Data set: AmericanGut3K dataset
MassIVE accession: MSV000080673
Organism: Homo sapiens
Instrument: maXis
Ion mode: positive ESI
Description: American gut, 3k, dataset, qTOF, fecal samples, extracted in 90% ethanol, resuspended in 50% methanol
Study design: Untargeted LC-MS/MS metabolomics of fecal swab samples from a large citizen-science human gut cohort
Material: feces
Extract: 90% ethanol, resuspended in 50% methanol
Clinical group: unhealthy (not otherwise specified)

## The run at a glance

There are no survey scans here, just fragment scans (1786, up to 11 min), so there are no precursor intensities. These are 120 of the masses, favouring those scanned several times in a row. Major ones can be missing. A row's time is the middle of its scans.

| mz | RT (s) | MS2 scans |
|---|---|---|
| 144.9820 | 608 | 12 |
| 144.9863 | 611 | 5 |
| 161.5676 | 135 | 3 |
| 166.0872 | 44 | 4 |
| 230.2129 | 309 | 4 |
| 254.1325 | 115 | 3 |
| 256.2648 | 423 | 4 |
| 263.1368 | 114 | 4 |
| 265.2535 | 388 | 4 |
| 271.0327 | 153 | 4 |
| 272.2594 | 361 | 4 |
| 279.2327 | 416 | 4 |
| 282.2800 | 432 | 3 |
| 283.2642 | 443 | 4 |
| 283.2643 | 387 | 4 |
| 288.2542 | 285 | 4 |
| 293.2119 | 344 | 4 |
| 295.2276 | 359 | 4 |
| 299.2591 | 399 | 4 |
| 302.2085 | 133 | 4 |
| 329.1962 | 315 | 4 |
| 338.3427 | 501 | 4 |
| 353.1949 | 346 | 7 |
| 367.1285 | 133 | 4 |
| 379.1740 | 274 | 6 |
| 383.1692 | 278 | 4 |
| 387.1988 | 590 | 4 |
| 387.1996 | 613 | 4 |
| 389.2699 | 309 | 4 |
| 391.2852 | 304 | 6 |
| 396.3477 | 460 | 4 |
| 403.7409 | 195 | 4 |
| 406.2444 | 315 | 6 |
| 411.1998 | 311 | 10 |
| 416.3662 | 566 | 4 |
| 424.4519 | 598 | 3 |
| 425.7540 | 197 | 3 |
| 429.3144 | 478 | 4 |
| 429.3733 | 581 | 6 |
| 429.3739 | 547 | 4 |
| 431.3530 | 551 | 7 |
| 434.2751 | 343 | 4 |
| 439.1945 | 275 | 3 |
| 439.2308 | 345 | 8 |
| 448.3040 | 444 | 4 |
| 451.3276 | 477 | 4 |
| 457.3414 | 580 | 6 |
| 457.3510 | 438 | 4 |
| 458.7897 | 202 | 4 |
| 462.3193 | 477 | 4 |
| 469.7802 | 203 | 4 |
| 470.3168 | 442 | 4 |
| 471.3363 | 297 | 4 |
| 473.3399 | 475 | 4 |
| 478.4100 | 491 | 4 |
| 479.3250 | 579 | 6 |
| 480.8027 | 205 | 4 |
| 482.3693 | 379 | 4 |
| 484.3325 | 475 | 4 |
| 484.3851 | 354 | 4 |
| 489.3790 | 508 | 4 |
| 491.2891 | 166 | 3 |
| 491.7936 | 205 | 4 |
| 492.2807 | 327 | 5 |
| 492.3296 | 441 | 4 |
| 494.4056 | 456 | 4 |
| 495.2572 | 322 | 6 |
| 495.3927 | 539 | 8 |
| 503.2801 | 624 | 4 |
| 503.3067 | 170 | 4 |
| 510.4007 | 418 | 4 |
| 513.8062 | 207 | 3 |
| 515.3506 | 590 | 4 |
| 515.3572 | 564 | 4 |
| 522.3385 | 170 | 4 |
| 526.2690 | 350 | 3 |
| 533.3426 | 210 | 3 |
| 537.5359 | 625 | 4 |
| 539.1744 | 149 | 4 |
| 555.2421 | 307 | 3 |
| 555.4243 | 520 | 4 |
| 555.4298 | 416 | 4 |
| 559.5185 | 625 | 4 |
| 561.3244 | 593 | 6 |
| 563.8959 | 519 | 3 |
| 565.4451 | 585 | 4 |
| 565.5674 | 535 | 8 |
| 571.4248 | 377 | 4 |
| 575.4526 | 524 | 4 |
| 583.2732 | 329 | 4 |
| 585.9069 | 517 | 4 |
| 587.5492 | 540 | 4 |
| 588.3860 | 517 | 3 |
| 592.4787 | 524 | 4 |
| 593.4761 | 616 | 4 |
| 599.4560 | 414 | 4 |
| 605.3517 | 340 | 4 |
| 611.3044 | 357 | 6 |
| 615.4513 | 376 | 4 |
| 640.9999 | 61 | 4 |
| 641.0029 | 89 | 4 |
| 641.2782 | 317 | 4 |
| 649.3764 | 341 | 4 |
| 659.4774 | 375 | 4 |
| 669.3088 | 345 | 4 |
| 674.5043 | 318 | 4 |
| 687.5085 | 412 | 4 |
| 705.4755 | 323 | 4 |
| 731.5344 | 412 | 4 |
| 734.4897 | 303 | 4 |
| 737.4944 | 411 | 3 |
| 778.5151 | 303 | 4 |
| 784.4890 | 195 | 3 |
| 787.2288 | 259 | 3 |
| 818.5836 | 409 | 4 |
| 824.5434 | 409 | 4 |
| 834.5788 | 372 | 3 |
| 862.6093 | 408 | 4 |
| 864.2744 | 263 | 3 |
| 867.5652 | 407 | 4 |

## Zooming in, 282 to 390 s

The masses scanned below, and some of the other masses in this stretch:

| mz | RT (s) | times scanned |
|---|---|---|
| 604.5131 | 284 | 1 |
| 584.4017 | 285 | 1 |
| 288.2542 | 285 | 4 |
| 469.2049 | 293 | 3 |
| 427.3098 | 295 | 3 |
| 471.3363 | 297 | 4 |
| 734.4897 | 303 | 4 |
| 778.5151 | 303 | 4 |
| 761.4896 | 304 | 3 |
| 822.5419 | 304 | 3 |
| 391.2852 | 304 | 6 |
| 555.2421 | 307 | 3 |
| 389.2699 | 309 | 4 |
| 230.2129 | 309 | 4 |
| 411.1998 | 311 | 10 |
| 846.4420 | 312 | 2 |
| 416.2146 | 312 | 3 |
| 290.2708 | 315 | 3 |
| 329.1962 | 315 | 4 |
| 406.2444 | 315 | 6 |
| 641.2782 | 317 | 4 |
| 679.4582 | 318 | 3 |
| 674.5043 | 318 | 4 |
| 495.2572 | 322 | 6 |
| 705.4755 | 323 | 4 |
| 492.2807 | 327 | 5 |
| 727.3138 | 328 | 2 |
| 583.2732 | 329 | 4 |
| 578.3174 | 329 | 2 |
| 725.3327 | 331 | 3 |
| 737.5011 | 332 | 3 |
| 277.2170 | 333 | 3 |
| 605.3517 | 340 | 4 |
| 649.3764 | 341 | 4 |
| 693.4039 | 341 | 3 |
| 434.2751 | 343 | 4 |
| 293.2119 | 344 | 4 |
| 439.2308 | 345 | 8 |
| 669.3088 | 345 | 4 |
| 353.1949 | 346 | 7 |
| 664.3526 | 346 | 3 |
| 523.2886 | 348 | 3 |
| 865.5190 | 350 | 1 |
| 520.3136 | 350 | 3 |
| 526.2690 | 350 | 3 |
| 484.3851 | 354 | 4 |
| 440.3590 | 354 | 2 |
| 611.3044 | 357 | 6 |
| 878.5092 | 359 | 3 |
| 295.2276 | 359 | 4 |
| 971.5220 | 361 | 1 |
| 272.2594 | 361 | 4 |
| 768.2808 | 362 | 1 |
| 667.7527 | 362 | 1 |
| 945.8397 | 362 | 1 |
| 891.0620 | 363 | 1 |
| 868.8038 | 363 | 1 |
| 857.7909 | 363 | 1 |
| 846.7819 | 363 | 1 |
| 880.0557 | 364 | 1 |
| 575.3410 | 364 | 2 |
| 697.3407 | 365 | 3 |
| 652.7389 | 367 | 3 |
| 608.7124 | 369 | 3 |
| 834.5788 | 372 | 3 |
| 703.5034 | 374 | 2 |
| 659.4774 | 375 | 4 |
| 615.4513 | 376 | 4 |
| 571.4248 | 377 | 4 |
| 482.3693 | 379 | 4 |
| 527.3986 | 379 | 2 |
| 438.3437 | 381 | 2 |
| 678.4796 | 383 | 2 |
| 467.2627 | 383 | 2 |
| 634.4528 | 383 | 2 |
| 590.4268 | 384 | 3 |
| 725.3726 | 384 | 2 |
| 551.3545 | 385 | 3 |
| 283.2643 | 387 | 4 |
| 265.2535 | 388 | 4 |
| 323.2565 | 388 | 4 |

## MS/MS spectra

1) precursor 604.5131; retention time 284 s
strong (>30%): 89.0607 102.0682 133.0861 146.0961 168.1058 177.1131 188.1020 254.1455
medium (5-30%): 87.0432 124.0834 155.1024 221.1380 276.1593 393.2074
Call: Low-mass fragments fit 146.0961 C10H12N+, 87.0432 C4H7O2+.

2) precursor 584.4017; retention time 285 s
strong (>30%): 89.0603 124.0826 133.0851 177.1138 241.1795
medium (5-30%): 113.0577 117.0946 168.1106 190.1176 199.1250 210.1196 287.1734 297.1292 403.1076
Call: Low-mass fragments fit 89.0603 C4H9O2+. Often a marker: 89.0603 (polyethylene glycol unit); isomers are possible.

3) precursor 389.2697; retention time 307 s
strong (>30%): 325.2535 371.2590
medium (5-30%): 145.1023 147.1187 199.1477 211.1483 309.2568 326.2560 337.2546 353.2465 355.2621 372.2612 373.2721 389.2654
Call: The ion is C24H37O4+. (p = 1.00). Class: Steroids and steroid derivatives.
Fragment ions:
  m/z 199.1477 C15H19+
  m/z 211.1483 C16H19+
  m/z 309.2568 C23H33+ (loss of CH4O4)
  m/z 325.2535 C23H33O+ (loss of CH2O2 + H2O)
  m/z 353.2465 C24H33O2+ (loss of 2 H2O)
  m/z 371.2590 C24H35O3+ (loss of H2O)
  m/z 389.2654 C24H37O4+ precursor

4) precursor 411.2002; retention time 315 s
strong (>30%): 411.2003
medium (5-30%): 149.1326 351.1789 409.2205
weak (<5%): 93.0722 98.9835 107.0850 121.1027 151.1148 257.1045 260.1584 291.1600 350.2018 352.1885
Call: Ion C19H32NaO8+, likely [M+Na]+ of C19H32O8; structure open. (p = 0.93). Class: Carboxylic acids and derivatives.
Fragment ions:
  m/z 107.0850 C8H11+
  m/z 149.1326 C11H17+
  m/z 291.1600 C17H23O4+
  m/z 352.1885 C19H28O6+•
  m/z 411.2003 C19H32NaO8+ precursor

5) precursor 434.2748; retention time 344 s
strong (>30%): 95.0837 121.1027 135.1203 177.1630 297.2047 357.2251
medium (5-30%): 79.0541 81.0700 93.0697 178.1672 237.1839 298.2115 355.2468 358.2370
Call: Ion C21H40NO8+, likely [M+NH4]+ of C21H36O8; structure open. (p = 0.95). Class: Carboxylic acids and derivatives.
Fragment ions:
  m/z 79.0541 C6H7+
  m/z 81.0700 C6H9+
  m/z 93.0697 C7H9+
  m/z 177.1630 C13H21+
  m/z 237.1839 C15H25O2+
  m/z 297.2047 C17H29O4+
  m/z 355.2468 C20H35O5+ (loss of CH5NO3)
  m/z 357.2251 C19H33O6+ (loss of C2H7NO2)
Ranked candidates for C21H36O8 [M+NH4]+:
  [7-acetyloxy-4,4-bis(3-acetyloxypropyl)heptyl] acetate, CC(=O)OCCCC(CCCOC(C)=O)(CCCOC(C)=O)CCCOC(C)=O: 0.07
  [(2S,3S,4R)-2,3,4-triacetyloxytridecyl] acetate, CCCCCCCCCC(OC(C)=O)C(OC(C)=O)C(COC(C)=O)OC(C)=O: 0.05
  something else: 0.88

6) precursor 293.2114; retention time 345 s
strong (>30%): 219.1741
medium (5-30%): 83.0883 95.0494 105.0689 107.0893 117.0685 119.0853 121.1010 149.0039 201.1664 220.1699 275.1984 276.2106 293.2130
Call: The ion is C18H29O3+. (p = 0.97).
Fragment ions:
  m/z 95.0494 C6H7O+
  m/z 105.0689 C8H9+
  m/z 119.0853 C9H11+
  m/z 121.1010 C9H13+
  m/z 219.1741 C15H23O+ (loss of C3H6O2)
  m/z 275.1984 C18H27O2+ (loss of H2O)
  m/z 293.2130 C18H29O3+ precursor

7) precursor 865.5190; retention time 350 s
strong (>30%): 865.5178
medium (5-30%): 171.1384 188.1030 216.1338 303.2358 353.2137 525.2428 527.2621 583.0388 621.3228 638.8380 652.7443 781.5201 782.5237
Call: Low-mass fragments fit 171.1384 C10H19O2+.

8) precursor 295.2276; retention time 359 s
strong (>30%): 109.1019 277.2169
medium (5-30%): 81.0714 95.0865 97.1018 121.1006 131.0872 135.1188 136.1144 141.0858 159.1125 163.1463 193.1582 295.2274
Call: The ion is C18H31O3+. (p = 0.99).
Fragment ions:
  m/z 97.1018 C7H13+
  m/z 109.1019 C8H13+
  m/z 121.1006 C9H13+
  m/z 193.1582 C13H21O+
  m/z 277.2169 C18H29O2+ (loss of H2O)
  m/z 295.2274 C18H31O3+ precursor

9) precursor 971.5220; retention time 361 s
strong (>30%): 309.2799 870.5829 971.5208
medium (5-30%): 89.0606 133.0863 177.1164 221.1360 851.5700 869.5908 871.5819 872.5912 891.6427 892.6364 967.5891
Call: Low-mass fragments fit 89.0606 C4H9O2+. Often a marker: 89.0606 (polyethylene glycol unit); isomers are possible.

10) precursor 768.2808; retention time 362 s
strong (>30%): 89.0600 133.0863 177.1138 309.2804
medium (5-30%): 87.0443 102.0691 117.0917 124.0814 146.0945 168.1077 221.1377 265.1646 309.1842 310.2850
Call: Low-mass fragments fit 117.0917 C6H13O2+, 89.0600 C4H9O2+, 87.0443 C4H7O2+. Often a marker: 89.0600 (polyethylene glycol unit); isomers are possible.

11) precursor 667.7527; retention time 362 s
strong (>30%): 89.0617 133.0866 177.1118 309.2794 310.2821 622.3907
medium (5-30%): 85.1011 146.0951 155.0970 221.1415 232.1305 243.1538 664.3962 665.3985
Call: Low-mass fragments fit 85.1011 C6H13+.

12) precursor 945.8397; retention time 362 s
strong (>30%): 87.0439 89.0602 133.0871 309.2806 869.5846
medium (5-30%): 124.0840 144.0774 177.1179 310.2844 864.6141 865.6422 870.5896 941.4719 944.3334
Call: Low-mass fragments fit 89.0602 C4H9O2+, 87.0439 C4H7O2+. Often a marker: 89.0602 (polyethylene glycol unit); isomers are possible.

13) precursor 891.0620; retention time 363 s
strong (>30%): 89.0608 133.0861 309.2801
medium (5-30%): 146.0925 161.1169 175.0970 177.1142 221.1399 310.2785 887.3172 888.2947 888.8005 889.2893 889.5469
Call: Unknown.

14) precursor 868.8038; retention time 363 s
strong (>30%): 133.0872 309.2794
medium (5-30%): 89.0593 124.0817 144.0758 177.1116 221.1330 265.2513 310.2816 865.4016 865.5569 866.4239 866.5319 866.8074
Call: Low-mass fragments fit 144.0758 C5H10N3O2+, 89.0593 C4H9O2+. Often a marker: 89.0593 (polyethylene glycol unit); isomers are possible.

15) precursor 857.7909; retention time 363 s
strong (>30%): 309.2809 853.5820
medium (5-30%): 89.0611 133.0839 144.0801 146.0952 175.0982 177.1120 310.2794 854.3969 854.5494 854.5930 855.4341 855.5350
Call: Low-mass fragments fit 144.0801 C10H10N+.

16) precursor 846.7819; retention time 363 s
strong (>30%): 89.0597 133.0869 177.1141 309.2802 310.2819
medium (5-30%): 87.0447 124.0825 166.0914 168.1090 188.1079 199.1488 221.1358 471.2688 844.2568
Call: Low-mass fragments fit 89.0597 C4H9O2+, 87.0447 C4H7O2+. Often a marker: 89.0597 (polyethylene glycol unit); isomers are possible.

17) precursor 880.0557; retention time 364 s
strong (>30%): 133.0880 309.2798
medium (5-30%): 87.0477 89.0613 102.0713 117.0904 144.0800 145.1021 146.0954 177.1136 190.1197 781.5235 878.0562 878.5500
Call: Low-mass fragments fit 146.0954 C10H12N+, 144.0800 C10H10N+.

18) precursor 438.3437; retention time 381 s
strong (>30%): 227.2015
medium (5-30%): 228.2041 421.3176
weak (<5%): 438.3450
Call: [M+NH4]+ of C22H44O7; probably CCCCCCCCCCCC(=O)OCCOCCOCCOCCOCCO or a near isomer. (p = 0.75). Class: Fatty Acyls.
Fragment ions:
  m/z 227.2015 C14H27O2+
  m/z 421.3176 C22H45O7+ (loss of NH3)
  m/z 438.3450 C22H48NO7+ precursor

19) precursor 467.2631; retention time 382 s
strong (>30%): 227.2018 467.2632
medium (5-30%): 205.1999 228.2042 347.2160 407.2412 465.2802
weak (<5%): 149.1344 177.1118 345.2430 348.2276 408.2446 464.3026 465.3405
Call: Best ion formula, uncertain: C23H40NaO8+. This scan alone may not settle the call.

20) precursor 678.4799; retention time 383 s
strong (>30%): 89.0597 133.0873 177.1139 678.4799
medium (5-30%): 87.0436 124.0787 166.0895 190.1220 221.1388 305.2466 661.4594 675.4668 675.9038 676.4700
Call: Best ion formula, uncertain: C35H68NO11+. (p = 0.75).
Fragment ions:
  m/z 87.0436 C4H7O2+
  m/z 89.0597 C4H9O2+
  m/z 190.1220 C12H16NO+
  m/z 305.2466 C20H33O2+
  m/z 678.4799 C35H68NO11+ precursor

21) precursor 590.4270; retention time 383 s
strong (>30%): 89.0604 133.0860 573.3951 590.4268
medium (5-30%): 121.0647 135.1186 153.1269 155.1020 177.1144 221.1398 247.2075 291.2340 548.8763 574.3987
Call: Best ion formula, uncertain: C31H60NO9+. (p = 0.78).
Fragment ions:
  m/z 121.0647 C8H9O+
  m/z 153.1269 C10H17O+
  m/z 573.3951 C31H57O9+ (loss of NH3)
  m/z 590.4268 C31H60NO9+ precursor

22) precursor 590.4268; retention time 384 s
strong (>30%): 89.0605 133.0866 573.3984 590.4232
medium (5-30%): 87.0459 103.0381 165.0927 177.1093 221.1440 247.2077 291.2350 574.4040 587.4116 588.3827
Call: [M+NH4]+ of C31H56O9; a weak lead is CCCCCCCCCc1ccc(OCCOCCOCCOCCOCCOCCOCCOCCO)cc1 or something close to it. This scan alone may not settle the call. (p = 0.50).
Fragment ions:
  m/z 103.0381 C4H7O3+
  m/z 573.3984 C31H57O9+ (loss of NH3)
  m/z 590.4232 C31H60NO9+ precursor
Ranked candidates for C31H56O9 [M+NH4]+:
  CCCCCCCCCc1ccc(OCCOCCOCCOCCOCCOCCOCCOCCO)cc1: 0.38
  CCCCCCC(C)(C)c1ccc(OCCOCCOCCOCCOCCOCCOCCOCCO)cc1: 0.18
  CCCCCCCCCc1ccccc1OCCOCCOCCOCCOCCOCCOCCOCCO: 0.04
  CCC(C)CCC(CC)c1ccc(OCCOCCOCCOCCOCCOCCOCCOCCO)cc1: 0.03
  something else: 0.37

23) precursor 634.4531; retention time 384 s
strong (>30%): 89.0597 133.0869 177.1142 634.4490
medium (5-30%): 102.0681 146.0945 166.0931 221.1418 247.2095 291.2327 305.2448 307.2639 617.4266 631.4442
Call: The ion is C33H64NO10+. This scan alone may not settle the call.

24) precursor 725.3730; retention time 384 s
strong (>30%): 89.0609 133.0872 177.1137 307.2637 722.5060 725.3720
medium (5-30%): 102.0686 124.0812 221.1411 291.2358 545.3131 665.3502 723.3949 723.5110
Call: Best ion formula, uncertain: C35H58NaO14+. This scan alone may not settle the call.

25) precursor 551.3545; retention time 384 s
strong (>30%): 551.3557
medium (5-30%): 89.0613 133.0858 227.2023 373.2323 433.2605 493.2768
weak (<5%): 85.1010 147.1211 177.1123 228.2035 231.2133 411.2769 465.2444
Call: Best ion formula, uncertain: C29H52NaO8+. This ion alone may not settle the call.

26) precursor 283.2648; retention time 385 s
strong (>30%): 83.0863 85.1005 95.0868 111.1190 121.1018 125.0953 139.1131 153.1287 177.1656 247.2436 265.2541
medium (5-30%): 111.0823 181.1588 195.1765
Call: The ion is C18H35O2+. This scan alone may not settle the call.

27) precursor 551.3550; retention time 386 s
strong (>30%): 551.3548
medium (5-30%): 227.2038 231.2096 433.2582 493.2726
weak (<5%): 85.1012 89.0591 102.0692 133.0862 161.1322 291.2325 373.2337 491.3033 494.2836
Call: The ion is C29H52NaO8+. This ion alone may not settle the call.

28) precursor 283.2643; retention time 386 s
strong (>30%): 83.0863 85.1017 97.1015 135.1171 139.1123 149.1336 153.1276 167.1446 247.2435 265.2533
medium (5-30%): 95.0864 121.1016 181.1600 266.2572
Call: The ion is C18H35O2+. (p = 1.00).
Fragment ions:
  m/z 83.0863 C6H11+
  m/z 85.1017 C6H13+
  m/z 97.1015 C7H13+
  m/z 121.1016 C9H13+
  m/z 135.1171 C10H15+
  m/z 139.1123 C9H15O+
  m/z 153.1276 C10H17O+
  m/z 265.2533 C18H33O+ (loss of H2O)

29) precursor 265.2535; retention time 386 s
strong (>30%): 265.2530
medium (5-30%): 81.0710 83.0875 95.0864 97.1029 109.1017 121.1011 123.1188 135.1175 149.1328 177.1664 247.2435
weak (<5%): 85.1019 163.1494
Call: The ion is C18H33O+. This scan alone may not settle the call.

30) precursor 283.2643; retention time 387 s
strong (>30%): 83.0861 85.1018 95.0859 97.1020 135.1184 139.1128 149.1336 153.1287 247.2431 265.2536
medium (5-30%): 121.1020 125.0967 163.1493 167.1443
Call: The ion is C18H35O2+. (p = 1.00).
Fragment ions:
  m/z 83.0861 C6H11+
  m/z 85.1018 C6H13+
  m/z 95.0859 C7H11+
  m/z 97.1020 C7H13+
  m/z 125.0967 C8H13O+
  m/z 247.2431 C18H31+ (loss of 2 H2O)
  m/z 265.2536 C18H33O+ (loss of H2O)

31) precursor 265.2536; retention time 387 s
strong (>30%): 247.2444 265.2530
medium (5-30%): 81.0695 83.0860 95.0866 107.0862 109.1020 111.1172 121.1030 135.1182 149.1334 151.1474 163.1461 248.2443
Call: The ion is C18H33O+. This scan alone may not settle the call.

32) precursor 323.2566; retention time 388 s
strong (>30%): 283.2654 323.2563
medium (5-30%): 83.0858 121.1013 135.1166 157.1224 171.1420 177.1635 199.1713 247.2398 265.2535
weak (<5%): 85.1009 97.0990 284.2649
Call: Best ion formula, uncertain: C18H36NaO3+. (p = 0.85).
Fragment ions:
  m/z 83.0858 C6H11+
  m/z 85.1009 C6H13+
  m/z 121.1013 C9H13+
  m/z 135.1166 C10H15+
  m/z 157.1224 C9H17O2+
  m/z 177.1635 C13H21+
  m/z 265.2535 C18H33O+
  m/z 323.2563 C18H36NaO3+ precursor

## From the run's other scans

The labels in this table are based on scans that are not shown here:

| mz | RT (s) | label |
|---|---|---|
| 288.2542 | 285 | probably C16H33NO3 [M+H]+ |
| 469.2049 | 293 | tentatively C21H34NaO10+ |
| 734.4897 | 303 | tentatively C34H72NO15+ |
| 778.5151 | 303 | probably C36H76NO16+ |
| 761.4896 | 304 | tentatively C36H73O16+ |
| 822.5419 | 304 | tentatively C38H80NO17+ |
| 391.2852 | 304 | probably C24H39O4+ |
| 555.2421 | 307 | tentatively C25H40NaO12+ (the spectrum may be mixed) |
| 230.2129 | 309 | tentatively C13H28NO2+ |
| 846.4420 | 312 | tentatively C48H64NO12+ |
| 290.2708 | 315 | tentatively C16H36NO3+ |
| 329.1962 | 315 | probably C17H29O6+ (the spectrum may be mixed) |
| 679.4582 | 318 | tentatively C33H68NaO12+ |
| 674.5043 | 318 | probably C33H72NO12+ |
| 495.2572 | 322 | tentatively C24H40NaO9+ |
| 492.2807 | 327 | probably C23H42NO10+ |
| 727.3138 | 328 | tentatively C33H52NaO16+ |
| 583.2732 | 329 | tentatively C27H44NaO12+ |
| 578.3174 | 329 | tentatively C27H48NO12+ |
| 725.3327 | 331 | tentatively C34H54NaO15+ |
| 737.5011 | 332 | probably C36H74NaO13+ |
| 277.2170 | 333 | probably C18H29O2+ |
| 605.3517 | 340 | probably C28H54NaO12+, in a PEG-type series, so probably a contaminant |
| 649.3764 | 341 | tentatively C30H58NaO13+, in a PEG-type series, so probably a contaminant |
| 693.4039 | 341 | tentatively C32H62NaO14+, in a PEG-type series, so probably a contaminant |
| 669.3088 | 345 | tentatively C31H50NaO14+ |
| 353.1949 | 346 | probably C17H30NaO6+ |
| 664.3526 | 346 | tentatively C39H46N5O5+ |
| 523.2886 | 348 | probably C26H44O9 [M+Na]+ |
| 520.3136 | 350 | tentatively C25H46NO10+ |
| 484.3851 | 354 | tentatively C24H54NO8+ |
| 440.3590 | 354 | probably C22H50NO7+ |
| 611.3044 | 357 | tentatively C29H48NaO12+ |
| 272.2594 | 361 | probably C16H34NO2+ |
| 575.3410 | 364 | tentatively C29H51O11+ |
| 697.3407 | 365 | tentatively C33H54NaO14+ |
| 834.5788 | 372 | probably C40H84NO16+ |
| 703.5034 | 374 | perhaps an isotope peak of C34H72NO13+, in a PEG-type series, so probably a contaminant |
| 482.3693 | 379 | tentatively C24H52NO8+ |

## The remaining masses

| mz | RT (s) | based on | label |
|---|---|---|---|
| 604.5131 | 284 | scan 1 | unlabelled |
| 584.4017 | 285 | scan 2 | unlabelled |
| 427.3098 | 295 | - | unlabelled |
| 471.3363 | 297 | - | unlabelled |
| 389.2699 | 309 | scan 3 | C24H37O4+ |
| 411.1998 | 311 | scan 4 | probably C19H32O8 [M+Na]+ |
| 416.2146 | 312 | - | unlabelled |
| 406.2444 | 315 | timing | probably [M+NH4]+ of the molecule that gives 411.1998 (C19H32O8) |
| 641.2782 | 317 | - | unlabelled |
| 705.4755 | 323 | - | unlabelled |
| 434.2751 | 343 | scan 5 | probably C21H36O8 [M+NH4]+ |
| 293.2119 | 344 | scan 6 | C18H29O3+ |
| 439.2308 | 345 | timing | probably [M+Na]+ of the molecule that gives 434.2751 (C21H36O8) |
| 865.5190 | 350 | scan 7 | unlabelled |
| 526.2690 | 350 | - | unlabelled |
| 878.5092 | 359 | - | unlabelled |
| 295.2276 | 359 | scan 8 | C18H31O3+ |
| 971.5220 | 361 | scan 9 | unlabelled |
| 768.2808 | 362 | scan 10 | unlabelled |
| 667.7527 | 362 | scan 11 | unlabelled |
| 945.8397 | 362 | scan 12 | unlabelled |
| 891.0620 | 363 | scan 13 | unlabelled |
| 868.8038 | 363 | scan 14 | unlabelled |
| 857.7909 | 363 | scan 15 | unlabelled |
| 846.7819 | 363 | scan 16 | unlabelled |
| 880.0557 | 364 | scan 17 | unlabelled |
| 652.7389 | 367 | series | likely a PEG-type polymer or detergent, one of a series with steps of C2H4O |
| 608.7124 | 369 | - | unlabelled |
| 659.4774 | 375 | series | likely a PEG-type polymer or detergent, one of a series with steps of C2H4O |
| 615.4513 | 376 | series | likely a PEG-type polymer or detergent, one of a series with steps of C2H4O |
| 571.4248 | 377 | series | likely a PEG-type polymer or detergent, one of a series with steps of C2H4O |
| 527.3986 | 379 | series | likely a PEG-type polymer or detergent, one of a series with steps of C2H4O |
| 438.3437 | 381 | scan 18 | likely CCCCCCCCCCCC(=O)OCCOCCOCCOCCOCCO or an isomer, C22H44O7 [M+NH4]+, usually a lab contaminant |
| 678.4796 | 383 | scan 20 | tentatively C35H68NO11+ |
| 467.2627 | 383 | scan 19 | tentatively C23H40NaO8+ |
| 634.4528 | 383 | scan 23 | probably C33H64NO10+ |
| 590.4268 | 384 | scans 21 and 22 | tentatively CCCCCCCCCc1ccc(OCCOCCOCCOCCOCCOCCOCCOCCO)cc1 or an isomer, C31H56O9 [M+NH4]+, usually a lab contaminant |
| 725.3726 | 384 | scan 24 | tentatively C35H58NaO14+ |
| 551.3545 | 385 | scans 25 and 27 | tentatively C29H52NaO8+ |
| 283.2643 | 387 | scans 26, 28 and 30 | probably C18H35O2+ |
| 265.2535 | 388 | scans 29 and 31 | probably C18H33O+ |
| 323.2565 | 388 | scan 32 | tentatively C18H36NaO3+ |

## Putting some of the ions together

- At 311 s, 2 masses probably come from one molecule, C19H32O8: 411.1998 [M+Na]+ and 406.2444 [M+NH4]+.
- At 343 s, 2 masses probably come from one molecule, C21H36O8: 434.2751 [M+NH4]+ and 439.2308 [M+Na]+.